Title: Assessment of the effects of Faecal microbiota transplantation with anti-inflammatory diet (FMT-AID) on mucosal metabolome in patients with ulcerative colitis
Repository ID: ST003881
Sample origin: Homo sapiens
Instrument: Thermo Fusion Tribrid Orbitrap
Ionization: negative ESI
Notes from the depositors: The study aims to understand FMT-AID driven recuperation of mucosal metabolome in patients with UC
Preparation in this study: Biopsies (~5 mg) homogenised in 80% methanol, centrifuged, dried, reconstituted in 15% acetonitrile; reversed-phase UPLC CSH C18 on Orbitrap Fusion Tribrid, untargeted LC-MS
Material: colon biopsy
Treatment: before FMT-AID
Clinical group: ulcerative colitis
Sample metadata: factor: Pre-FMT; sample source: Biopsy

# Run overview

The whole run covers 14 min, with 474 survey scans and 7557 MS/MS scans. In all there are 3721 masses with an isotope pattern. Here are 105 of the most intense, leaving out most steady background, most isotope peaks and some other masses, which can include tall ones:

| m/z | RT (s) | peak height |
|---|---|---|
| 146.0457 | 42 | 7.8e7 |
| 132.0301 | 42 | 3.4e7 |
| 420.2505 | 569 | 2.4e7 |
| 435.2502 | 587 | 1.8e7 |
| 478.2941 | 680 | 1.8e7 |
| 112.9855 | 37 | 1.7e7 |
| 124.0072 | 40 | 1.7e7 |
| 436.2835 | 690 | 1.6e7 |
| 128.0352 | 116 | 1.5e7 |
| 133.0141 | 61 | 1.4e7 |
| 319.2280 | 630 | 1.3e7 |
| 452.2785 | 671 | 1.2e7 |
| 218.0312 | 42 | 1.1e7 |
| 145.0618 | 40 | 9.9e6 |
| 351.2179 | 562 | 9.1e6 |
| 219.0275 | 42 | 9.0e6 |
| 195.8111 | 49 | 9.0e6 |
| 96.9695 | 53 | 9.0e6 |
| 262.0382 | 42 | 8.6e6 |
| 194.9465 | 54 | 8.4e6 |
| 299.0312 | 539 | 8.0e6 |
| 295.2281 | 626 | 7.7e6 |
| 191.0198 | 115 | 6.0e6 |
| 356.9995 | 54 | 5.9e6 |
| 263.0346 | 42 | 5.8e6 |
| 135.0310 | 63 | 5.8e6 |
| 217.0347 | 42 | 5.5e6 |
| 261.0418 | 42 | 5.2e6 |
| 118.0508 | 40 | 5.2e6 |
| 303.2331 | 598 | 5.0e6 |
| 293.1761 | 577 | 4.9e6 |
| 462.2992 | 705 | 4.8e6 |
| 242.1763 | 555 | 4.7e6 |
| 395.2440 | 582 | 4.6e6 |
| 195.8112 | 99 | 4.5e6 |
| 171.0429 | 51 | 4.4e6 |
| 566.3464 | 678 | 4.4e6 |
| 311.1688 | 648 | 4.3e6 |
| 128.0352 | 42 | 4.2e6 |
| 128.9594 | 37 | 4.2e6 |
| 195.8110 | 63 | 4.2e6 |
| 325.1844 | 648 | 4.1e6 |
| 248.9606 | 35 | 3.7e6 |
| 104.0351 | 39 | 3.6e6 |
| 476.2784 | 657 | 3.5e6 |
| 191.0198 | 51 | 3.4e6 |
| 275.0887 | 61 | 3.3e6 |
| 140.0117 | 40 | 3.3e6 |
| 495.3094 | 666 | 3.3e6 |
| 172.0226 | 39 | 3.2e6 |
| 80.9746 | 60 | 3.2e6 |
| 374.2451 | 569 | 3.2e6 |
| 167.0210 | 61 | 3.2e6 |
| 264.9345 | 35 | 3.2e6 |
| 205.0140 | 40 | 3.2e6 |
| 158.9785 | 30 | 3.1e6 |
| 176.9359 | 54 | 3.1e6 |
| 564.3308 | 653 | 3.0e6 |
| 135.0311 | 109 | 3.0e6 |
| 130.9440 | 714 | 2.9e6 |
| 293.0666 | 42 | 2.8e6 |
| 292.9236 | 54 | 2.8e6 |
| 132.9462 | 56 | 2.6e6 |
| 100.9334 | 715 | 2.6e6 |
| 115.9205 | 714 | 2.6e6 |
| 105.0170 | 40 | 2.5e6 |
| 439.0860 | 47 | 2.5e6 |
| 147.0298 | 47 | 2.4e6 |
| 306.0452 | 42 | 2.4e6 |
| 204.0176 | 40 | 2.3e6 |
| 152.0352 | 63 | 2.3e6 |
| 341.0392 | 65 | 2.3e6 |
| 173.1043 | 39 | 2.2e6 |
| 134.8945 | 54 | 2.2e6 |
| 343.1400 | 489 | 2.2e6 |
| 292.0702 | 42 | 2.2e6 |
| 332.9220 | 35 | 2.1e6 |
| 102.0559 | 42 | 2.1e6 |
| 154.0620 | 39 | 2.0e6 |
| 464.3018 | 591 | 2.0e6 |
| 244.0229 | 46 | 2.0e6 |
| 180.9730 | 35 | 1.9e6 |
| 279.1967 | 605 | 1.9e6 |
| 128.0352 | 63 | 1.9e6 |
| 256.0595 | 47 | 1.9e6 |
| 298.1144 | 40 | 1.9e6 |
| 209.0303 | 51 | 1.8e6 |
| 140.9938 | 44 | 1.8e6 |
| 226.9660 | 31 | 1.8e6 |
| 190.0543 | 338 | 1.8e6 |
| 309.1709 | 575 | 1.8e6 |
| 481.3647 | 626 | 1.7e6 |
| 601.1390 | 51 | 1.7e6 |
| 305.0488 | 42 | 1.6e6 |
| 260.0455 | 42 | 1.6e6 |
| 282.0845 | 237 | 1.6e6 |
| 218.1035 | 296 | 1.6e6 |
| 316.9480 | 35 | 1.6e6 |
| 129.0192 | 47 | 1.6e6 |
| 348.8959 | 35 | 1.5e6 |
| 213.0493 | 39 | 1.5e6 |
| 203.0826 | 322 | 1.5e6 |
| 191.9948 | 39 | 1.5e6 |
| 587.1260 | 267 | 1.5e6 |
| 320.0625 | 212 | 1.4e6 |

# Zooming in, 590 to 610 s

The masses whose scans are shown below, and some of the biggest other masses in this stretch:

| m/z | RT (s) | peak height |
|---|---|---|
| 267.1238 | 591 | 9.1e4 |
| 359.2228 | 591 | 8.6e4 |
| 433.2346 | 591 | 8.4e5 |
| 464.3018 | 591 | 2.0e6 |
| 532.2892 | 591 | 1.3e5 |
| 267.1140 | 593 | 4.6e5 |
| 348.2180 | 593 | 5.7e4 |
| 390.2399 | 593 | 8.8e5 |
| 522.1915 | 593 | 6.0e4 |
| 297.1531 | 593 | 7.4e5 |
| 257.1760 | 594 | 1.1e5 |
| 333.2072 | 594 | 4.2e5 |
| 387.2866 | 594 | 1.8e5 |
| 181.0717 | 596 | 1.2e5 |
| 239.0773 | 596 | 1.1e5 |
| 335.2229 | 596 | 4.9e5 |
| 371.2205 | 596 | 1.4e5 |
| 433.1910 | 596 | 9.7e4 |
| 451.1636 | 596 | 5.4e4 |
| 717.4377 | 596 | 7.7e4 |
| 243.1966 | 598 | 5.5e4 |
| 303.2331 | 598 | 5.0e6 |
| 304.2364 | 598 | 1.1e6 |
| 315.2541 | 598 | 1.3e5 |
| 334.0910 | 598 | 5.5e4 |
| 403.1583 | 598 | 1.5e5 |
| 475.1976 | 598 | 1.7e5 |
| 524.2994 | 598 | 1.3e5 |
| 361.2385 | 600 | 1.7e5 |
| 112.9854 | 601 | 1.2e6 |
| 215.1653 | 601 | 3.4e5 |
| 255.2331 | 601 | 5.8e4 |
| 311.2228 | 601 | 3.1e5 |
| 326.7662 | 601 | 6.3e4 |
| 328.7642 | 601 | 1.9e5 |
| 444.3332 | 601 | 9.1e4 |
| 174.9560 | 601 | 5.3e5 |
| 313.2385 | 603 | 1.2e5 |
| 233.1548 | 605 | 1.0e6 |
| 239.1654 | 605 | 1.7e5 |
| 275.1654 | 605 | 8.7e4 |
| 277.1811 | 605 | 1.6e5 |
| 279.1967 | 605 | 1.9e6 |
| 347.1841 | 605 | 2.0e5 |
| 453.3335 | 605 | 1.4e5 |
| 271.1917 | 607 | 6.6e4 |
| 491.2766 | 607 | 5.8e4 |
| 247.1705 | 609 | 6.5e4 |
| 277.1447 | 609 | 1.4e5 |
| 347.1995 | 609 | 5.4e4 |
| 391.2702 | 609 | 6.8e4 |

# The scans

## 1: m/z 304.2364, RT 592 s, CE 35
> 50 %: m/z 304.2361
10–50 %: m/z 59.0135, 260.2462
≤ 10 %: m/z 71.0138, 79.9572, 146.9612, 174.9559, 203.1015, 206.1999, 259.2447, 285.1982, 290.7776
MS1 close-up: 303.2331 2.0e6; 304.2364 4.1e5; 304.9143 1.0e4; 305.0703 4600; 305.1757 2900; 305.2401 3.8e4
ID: The ion is C20H31O2-. The selected precursor is its M+1 isotope peak.

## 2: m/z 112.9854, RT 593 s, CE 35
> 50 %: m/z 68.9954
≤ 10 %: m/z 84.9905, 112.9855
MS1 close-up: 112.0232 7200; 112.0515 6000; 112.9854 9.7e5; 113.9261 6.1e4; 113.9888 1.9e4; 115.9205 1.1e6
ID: Likely Trifluoroacetic acid, O=C(O)C(F)(F)F (C2HF3O2, [M-H]-). Confidence 0.81. Likely class: Carboxylic acids and derivatives.
Annotated peaks:
  112.9855 C2F3O2- precursor
  84.9905 CF3O- (loss of CO)
  68.9954 CF3- (loss of CO2)
Ranked candidates for C2HF3O2 [M-H]-:
  81% Trifluoroacetic acid, O=C(O)C(F)(F)F
  19% not listed

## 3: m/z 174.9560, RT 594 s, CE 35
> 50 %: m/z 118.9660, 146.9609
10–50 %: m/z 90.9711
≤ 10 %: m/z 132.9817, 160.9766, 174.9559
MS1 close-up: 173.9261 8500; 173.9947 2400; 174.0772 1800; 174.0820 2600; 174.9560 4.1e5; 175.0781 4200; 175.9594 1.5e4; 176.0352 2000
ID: Reads as calcium adduct ion (CaC3H3O6-). Confidence 0.89.

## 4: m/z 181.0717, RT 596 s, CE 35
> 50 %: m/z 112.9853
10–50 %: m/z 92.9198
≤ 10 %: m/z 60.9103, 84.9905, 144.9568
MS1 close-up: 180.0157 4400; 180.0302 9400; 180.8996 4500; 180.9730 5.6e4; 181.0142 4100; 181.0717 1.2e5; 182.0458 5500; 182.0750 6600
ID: Best ion formula, uncertain: C6H13O6-. Much of the strong signal is not assigned to this ion.

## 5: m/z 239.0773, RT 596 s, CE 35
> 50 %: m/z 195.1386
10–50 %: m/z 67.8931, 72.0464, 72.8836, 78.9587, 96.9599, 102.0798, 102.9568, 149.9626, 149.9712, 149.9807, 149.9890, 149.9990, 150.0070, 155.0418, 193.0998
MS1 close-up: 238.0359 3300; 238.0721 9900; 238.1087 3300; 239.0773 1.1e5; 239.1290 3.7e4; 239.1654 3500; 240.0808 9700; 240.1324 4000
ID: Best ion formula, uncertain: C8H15O8-. A better scan would help confirm this. Much of the strong signal is not assigned to this ion.

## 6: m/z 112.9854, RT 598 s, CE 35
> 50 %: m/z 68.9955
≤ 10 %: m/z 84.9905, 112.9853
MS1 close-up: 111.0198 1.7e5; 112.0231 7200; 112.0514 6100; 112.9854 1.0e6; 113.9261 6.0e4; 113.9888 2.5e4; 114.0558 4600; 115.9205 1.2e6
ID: Tentatively Trifluoroacetic acid, O=C(O)C(F)(F)F (C2HF3O2, [M-H]-). Confidence 0.60.
Annotated peaks:
  112.9853 C2F3O2- precursor
  84.9905 CF3O- (loss of CO)
  68.9955 CF3- (loss of CO2)
Ranked candidates for C2HF3O2 [M-H]-:
  60% Trifluoroacetic acid, O=C(O)C(F)(F)F
  40% not listed

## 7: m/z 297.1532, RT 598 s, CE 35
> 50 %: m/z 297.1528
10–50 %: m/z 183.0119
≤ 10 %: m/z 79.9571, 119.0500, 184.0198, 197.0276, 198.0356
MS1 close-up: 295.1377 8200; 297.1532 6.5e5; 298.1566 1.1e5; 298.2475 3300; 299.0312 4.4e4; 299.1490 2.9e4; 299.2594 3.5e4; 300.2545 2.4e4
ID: C16H25O3S-; most likely C16H26O3S as [M-H]-. No structure assigned. Confidence 1.00. Likely class: Benzene and substituted derivatives.
Annotated peaks:
  297.1528 C16H25O3S- precursor
  197.0276 C9H9O3S-
  184.0198 C8H8O3S-•
  183.0119 C8H7O3S-
Ranked candidates for C16H26O3S [M-H]-:
  19% 4-decan-3-ylbenzenesulfonic acid, CCCCCCCC(CC)c1ccc(S(=O)(=O)O)cc1
  7% 4-decan-2-ylbenzenesulfonic acid, CCCCCCCCC(C)c1ccc(S(=O)(=O)O)cc1
  5% 4-decylbenzenesulfonic acid, CCCCCCCCCCc1ccc(S(=O)(=O)O)cc1
  4% 4-decan-5-ylbenzenesulfonic acid, CCCCCC(CCCC)c1ccc(S(=O)(=O)O)cc1
  4% C10-LAS, CCCCCCC(CCC)c1ccc(S(=O)(=O)O)cc1
  61% not listed

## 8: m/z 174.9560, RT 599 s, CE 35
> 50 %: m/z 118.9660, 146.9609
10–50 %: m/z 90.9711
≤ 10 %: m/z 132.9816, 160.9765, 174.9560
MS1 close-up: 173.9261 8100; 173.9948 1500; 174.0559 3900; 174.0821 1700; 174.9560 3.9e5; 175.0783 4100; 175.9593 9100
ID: Reads as calcium adduct ion (CaC3H3O6-). Confidence 0.89.

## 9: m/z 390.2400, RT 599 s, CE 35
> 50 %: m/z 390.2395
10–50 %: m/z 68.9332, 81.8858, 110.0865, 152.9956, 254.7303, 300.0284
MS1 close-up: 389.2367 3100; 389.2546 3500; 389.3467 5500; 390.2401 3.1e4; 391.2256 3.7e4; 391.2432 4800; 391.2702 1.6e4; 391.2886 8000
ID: Best ion formula, uncertain: C21H32N3O4-. A better scan would help confirm this.

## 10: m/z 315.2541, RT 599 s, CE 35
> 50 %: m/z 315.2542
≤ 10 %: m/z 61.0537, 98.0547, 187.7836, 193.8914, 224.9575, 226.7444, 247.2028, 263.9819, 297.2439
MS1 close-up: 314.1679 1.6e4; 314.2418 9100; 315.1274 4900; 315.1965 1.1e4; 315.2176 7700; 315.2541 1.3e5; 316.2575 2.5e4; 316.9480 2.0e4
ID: The ion is C18H35O4-.

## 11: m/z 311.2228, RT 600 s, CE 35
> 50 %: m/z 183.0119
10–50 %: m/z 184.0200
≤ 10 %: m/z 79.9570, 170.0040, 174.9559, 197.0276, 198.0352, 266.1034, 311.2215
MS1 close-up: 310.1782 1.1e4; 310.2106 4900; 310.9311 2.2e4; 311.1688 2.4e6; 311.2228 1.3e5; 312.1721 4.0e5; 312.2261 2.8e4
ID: The ion is C18H31O4-. The spectrum may be mixed.

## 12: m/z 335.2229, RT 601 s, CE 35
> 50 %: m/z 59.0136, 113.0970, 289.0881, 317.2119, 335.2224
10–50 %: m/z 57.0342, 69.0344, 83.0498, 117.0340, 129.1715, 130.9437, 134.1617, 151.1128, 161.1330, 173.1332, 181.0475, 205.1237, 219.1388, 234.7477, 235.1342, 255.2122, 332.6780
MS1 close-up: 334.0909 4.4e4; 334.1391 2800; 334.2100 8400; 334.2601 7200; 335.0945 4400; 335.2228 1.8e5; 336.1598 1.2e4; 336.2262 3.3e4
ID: C20H31O4-; most likely C20H32O4 as [M-H]-. No structure assigned. Confidence 0.99.
Annotated peaks:
  335.2224 C20H31O4- precursor
  317.2119 C20H29O3- (loss of H2O)
  255.2122 C19H27- (loss of CH4O4)
  235.1342 C14H19O3-
  219.1388 C14H19O2-
  205.1237 C13H17O2-
  173.1332 C13H17-
  161.1330 C12H17-
  151.1128 C10H15O-
  117.0340 C8H5O-
  113.0970 C7H13O-
  83.0498 C5H7O-
  69.0344 C4H5O-
  59.0136 C2H3O2-
  57.0342 C3H5O-
Ranked candidates for C20H32O4 [M-H]-:
  19% CCCCCC(O)C=CC1C2CC(CO2)C1C=CCCCC(=O)O
  9% CCCCCC(O)C=CC1C2CC(O2)C1CC=CCCCC(=O)O
  72% not listed

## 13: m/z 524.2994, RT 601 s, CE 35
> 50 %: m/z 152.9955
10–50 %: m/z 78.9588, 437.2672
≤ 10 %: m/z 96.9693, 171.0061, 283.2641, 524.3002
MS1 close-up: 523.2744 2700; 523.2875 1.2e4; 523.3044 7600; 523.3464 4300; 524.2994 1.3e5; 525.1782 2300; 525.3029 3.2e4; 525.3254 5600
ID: C24H48NO9P, seen as [M-H]-: LPS 18:0. Branching and the place of the chain on the backbone are not determined. Belongs to lysophosphatidylserine.
Annotated peaks:
  524.3002 C24H47NO9P- precursor
  437.2672 C21H42O7P- (loss of C3H5NO2)
  283.2641 C18H35O2-
  171.0061 C3H8O6P-
  152.9955 C3H6O5P-
  78.9588 O3P-

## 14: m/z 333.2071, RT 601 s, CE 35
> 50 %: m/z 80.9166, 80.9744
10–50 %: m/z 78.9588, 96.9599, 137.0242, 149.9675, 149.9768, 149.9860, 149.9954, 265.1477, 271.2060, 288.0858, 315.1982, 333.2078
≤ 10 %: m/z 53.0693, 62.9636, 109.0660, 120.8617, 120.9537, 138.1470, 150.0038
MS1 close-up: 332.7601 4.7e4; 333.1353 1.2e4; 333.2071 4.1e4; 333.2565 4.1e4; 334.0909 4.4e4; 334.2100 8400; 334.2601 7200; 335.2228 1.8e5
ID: The ion is C20H29O4-. A better scan would help confirm this. Much of the strong signal is not assigned to this ion. The spectrum may be mixed.

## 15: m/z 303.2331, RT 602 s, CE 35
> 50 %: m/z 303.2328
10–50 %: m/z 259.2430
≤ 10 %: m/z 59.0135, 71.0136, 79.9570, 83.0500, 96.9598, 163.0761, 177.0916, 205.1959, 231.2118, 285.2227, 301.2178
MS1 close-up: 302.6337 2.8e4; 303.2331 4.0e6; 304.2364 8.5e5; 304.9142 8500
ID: C20H31O2-; most likely C20H32O2 as [M-H]-. No structure assigned. Confidence 0.96. Likely class: Fatty Acyls.
Annotated peaks:
  303.2328 C20H31O2- precursor
  285.2227 C20H29O- (loss of H2O)
  259.2430 C19H31- (loss of CO2)
  231.2118 C17H27- (loss of C3H4O2)
  205.1959 C15H25- (loss of C5H6O2)
  177.0916 C11H13O2-
  83.0500 C5H7O-
  71.0136 C3H3O2-
  59.0135 C2H3O2-

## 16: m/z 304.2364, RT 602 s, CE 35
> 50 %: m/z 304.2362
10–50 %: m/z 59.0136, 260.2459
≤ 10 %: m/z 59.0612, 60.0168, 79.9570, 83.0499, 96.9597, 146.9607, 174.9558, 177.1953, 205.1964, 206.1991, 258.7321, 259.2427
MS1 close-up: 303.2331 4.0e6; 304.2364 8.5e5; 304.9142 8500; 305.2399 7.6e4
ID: Probably FA 20:4, C20H32O2, as [M-H]-. The selected precursor is its M+1 isotope peak. Confidence 0.88.

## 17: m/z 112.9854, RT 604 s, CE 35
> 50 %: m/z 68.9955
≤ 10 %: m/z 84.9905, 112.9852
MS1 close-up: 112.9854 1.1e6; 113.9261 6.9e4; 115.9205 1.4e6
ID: Likely Trifluoroacetic acid, O=C(O)C(F)(F)F (C2HF3O2, [M-H]-). Confidence 0.81.
Annotated peaks:
  112.9852 C2F3O2- precursor
  84.9905 CF3O- (loss of CO)
  68.9955 CF3- (loss of CO2)
Ranked candidates for C2HF3O2 [M-H]-:
  81% Trifluoroacetic acid, O=C(O)C(F)(F)F
  19% not listed

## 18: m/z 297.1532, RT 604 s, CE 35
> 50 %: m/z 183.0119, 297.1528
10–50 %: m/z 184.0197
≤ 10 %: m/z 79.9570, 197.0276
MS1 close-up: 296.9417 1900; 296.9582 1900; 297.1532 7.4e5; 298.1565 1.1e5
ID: C16H25O3S-; most likely C16H26O3S as [M-H]-. No structure assigned. Confidence 1.00. Likely class: Benzene and substituted derivatives.
Annotated peaks:
  297.1528 C16H25O3S- precursor
  184.0197 C8H8O3S-•
  183.0119 C8H7O3S-
Ranked candidates for C16H26O3S [M-H]-:
  19% 4-decan-3-ylbenzenesulfonic acid, CCCCCCCC(CC)c1ccc(S(=O)(=O)O)cc1
  7% 4-decan-2-ylbenzenesulfonic acid, CCCCCCCCC(C)c1ccc(S(=O)(=O)O)cc1
  5% 4-decylbenzenesulfonic acid, CCCCCCCCCCc1ccc(S(=O)(=O)O)cc1
  4% 4-decan-5-ylbenzenesulfonic acid, CCCCCC(CCCC)c1ccc(S(=O)(=O)O)cc1
  4% C10-LAS, CCCCCCC(CCC)c1ccc(S(=O)(=O)O)cc1
  61% not listed

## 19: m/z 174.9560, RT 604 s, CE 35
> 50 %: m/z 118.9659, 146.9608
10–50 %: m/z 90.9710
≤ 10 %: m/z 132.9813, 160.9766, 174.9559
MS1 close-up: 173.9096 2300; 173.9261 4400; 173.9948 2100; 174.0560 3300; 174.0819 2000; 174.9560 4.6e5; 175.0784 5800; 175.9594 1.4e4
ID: Reads as calcium adduct ion (CaC3H3O6-). Confidence 0.89.

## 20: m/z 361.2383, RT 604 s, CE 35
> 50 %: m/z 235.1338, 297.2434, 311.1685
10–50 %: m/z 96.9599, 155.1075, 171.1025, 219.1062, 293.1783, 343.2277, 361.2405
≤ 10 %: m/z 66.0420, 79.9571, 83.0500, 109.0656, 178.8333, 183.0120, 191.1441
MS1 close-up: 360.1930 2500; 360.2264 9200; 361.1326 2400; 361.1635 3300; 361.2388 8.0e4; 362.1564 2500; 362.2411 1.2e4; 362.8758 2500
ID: The ion is C22H33O4-. Confidence 0.99.
Annotated peaks:
  361.2405 C22H33O4- precursor
  343.2277 C22H31O3- (loss of H2O)
  235.1338 C14H19O3-
  191.1441 C13H19O-
  171.1025 C9H15O3-
  155.1075 C9H15O2-
  109.0656 C7H9O-
  83.0500 C5H7O-
Ranked candidates for C22H34O4 [M-H]-:
  23% O=C(O)CCCCCCC1C(=O)C=CC1C=CC(O)CC1CCCCC1
  5% CC#CCC(C)(C)C(O)C=CC1CCC(=O)C1CCCCCCC(=O)O
  3% O=C(O)CCCC=CCC1C2CCC(O2)C1C=CC(O)C1CCCCC1
  69% not listed

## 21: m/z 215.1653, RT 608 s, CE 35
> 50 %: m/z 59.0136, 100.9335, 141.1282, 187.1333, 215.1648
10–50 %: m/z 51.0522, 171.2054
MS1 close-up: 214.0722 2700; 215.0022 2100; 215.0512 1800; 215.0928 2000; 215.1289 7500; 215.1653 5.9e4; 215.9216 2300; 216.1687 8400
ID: The ion is C12H23O3-. Confidence 1.00.
Annotated peaks:
  215.1648 C12H23O3- precursor
  187.1333 C10H19O3- (loss of C2H4)
  141.1282 C9H17O- (loss of C3H6O2)
  59.0136 C2H3O2-

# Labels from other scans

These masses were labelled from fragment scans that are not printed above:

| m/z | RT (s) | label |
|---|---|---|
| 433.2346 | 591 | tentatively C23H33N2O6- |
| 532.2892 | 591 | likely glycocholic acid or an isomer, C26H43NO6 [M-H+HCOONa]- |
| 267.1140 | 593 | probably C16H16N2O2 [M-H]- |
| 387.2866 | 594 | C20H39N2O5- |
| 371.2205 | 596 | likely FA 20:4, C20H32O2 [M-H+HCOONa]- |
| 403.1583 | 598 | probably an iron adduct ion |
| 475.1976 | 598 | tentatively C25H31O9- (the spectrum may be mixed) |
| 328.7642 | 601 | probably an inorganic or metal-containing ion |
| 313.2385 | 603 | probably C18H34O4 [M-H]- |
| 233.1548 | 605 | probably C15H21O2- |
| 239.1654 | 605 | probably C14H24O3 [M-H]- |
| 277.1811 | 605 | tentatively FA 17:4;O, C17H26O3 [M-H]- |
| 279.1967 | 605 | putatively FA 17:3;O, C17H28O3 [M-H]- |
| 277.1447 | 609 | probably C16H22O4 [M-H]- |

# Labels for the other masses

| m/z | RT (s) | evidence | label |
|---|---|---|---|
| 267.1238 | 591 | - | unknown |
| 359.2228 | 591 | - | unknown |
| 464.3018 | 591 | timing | probably [M-H]- of the molecule that gives 532.2892 (likely glycocholic acid or an isomer) |
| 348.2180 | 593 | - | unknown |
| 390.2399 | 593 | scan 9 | tentatively C21H32N3O4- |
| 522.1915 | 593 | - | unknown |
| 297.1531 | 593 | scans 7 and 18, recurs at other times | probably C16H26O3S [M-H]- (perhaps background, or a peak's tail) |
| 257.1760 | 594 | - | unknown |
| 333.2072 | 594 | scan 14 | probably C20H29O4- (the spectrum may be mixed) |
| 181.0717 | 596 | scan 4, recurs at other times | tentatively C6H13O6- (the spectrum may be mixed) (perhaps background, or a peak's tail) |
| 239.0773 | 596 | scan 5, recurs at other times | tentatively C8H15O8- (the spectrum may be mixed) (perhaps background, or a peak's tail) |
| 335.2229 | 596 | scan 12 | probably C20H32O4 [M-H]- |
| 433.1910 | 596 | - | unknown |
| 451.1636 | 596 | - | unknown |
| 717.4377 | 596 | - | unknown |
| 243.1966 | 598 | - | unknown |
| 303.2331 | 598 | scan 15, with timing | probably [M-H]- of the molecule that gives 371.2205 (likely FA 20:4) |
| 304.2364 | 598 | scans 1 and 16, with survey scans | probably an isotope peak of 303.2331 |
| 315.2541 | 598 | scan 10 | probably C18H35O4- |
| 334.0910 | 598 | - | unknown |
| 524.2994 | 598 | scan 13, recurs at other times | putatively LPS 18:0, C24H48NO9P [M-H]- (perhaps background, or a peak's tail) |
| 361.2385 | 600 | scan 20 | C22H33O4- |
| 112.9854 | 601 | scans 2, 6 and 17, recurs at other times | likely Trifluoroacetic acid, C2HF3O2 [M-H]-, usually a lab contaminant (perhaps background, or a peak's tail) |
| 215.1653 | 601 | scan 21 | C12H23O3- |
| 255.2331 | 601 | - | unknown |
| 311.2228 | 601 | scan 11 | probably C18H31O4- (the spectrum may be mixed) |
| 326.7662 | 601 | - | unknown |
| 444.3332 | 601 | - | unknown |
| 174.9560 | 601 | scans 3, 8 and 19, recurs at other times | probably a calcium adduct ion (perhaps background, or a peak's tail) |
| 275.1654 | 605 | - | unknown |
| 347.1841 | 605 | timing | probably [M-H+HCOONa]- of the molecule that gives 279.1967 (putatively FA 17:3;O) |
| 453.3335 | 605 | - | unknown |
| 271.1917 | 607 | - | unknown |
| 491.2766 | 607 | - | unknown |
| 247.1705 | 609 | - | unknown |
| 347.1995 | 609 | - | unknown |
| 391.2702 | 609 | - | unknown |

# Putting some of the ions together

- At 591 s, 2 masses probably come from one molecule, likely glycocholic acid or an isomer (C26H43NO6): 532.2892 [M-H+HCOONa]- and 464.3018 [M-H]-.
- At 596 s, 2 masses probably come from one molecule, likely FA 20:4 (C20H32O2): 371.2205 [M-H+HCOONa]- and 303.2331 [M-H]-.
- At 605 s, 2 masses probably come from one molecule, putatively FA 17:3;O (C17H28O3): 279.1967 [M-H]- and 347.1841 [M-H+HCOONa]-.